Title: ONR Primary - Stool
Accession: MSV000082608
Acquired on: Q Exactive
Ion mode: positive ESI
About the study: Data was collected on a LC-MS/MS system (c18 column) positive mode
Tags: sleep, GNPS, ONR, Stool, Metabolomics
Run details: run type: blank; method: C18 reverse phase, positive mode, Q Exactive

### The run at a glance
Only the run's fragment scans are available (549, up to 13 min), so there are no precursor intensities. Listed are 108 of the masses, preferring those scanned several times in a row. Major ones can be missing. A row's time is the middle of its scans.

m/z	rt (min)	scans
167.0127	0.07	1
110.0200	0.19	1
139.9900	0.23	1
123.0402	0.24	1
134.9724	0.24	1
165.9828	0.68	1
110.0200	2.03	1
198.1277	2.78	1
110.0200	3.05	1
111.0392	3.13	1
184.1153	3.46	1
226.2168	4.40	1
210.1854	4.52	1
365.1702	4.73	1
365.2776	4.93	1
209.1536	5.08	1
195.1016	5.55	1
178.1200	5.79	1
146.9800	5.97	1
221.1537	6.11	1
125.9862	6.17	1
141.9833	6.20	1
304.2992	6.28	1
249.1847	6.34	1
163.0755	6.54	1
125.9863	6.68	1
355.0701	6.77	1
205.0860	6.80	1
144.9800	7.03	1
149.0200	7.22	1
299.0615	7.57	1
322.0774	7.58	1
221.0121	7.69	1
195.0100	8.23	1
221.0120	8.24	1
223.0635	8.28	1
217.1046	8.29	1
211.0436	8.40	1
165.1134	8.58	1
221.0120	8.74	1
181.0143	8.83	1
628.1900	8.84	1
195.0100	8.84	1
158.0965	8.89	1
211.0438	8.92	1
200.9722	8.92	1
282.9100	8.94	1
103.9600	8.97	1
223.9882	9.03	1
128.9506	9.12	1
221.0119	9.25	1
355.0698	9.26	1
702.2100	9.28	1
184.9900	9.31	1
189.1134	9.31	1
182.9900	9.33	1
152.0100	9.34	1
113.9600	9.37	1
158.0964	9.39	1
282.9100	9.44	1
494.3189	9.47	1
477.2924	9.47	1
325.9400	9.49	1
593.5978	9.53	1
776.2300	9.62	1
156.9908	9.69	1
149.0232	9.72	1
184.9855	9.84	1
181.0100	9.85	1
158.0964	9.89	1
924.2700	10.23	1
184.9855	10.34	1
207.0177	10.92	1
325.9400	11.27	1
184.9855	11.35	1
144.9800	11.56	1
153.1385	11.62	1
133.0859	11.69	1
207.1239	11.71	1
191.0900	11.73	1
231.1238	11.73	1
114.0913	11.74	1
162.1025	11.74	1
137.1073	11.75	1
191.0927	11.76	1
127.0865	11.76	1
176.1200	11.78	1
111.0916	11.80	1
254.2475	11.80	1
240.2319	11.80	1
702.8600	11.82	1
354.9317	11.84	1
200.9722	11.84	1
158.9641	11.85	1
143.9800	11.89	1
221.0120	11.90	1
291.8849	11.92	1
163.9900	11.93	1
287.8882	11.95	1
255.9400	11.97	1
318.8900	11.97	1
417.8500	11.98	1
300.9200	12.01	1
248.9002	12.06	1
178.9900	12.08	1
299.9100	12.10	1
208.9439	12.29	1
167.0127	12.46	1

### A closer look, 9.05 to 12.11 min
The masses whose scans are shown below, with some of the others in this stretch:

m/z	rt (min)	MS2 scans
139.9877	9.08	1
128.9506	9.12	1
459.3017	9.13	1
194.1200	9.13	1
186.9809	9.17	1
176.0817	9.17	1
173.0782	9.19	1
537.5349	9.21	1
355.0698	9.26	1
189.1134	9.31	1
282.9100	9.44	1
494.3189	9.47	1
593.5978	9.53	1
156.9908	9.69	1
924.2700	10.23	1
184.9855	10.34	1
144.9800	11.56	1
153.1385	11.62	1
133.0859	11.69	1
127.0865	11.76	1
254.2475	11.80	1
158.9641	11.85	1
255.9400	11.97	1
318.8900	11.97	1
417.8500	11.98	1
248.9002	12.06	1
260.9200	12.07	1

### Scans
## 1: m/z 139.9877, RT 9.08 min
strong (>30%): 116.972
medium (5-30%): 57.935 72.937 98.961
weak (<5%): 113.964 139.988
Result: Reads as nickel adduct ion (NiC4H6N2+). (p = 0.60)

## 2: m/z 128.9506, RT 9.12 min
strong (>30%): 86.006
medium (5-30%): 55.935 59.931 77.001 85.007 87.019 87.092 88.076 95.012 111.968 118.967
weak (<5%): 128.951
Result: Likely inorganic or metal-containing ion. A better scan would help confirm this. (p = 0.78)

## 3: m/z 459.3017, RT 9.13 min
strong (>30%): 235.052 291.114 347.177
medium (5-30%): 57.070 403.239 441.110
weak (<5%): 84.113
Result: C28H44O3P+; most likely C28H43O3P as [M+H]+. No structure assigned. (p = 0.89). Likely class: Benzene and substituted derivatives.
Candidates for C28H43O3P [M+H]+, with the chance of each: bis(2,4-ditert-butylphenyl) hydrogen phosphite, CC(C)(C)c1ccc(OP(O)Oc2ccc(C(C)(C)C)cc2C(C)(C)C)c(C(C)(C)C)c1, p=49%; bis(3,5-ditert-butylphenyl) hydrogen phosphite, CC(C)(C)c1cc(OP(O)Oc2cc(C(C)(C)C)cc(C(C)(C)C)c2)cc(C(C)(C)C)c1, p=3%; bis(3,4-ditert-butylphenyl) hydrogen phosphite, CC(C)(C)c1ccc(OP(O)Oc2ccc(C(C)(C)C)c(C(C)(C)C)c2)cc1C(C)(C)C, p=3%; something else, p=45%
Assigned peaks: 57.070: C4H9+; 235.052: C12H12O3P+; 291.114: C16H20O3P+ (C12H24 lost); 347.177: C20H28O3P+ (C8H16 lost); 403.239: C24H36O3P+ (C4H8 lost)

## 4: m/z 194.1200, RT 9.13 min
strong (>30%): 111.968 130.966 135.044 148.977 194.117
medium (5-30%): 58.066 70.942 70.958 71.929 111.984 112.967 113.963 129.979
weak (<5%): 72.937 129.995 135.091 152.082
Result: C11H16NO2+; most likely C11H15NO2 as [M+H]+. No structure assigned. Much of the strong signal is not assigned to this ion.

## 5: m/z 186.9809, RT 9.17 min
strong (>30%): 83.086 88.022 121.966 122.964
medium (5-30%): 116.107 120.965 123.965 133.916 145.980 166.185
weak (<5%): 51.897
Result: Precursor loses CH2O2 + H2O to 122.964.

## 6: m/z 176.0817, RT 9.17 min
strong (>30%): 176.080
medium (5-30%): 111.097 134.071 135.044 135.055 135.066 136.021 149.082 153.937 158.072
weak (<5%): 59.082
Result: Composition C9H10N3O+; not identified further. A better scan would help confirm this.

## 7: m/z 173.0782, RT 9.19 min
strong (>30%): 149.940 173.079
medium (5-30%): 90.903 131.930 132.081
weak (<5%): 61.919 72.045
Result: Likely inorganic or metal-containing ion. (p = 0.80)

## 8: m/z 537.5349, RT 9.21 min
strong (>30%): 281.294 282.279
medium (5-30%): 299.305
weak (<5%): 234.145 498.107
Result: [M+H]+ of C34H68N2O2; probably N-[2-(hexadecanoylamino)ethyl]hexadecanamide, CCCCCCCCCCCCCCCC(=O)NCCNC(=O)CCCCCCCCCCCCCCC or a near isomer. (p = 0.71).
Assigned peaks: 281.294: C18H37N2+; 282.279: C18H36NO+; 299.305: C18H39N2O+

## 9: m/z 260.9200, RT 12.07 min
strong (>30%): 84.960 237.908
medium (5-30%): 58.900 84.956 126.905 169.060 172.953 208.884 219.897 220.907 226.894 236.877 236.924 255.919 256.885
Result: Likely inorganic or metal-containing ion. (p = 0.80)

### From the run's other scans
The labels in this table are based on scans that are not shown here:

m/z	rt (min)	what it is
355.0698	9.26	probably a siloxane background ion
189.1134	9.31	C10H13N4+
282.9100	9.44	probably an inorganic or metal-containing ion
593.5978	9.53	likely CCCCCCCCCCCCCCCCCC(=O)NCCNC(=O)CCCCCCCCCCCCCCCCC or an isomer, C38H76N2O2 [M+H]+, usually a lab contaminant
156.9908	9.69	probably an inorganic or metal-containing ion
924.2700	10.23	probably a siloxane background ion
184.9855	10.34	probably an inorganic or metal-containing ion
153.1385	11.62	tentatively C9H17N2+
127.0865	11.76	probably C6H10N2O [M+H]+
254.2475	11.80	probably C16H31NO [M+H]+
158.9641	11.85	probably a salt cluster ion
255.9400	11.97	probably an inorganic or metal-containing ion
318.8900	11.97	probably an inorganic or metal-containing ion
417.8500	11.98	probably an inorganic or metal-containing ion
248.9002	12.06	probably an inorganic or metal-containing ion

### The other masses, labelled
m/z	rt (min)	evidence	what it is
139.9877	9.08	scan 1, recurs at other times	probably a nickel adduct ion (perhaps background, or a peak's tail)
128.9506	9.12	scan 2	probably an inorganic or metal-containing ion
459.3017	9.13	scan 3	probably C28H43O3P [M+H]+
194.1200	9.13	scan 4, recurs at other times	probably C11H15NO2 [M+H]+ (the spectrum may be mixed) (perhaps background, or a peak's tail)
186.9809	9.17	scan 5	unknown
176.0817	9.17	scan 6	probably C9H10N3O+
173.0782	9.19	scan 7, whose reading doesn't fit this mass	unknown
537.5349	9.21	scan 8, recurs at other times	likely N-[2-(hexadecanoylamino)ethyl]hexadecanamide or an isomer, C34H68N2O2 [M+H]+, usually a lab contaminant (perhaps background, or a peak's tail)
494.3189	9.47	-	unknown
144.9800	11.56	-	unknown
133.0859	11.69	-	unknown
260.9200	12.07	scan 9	probably an inorganic or metal-containing ion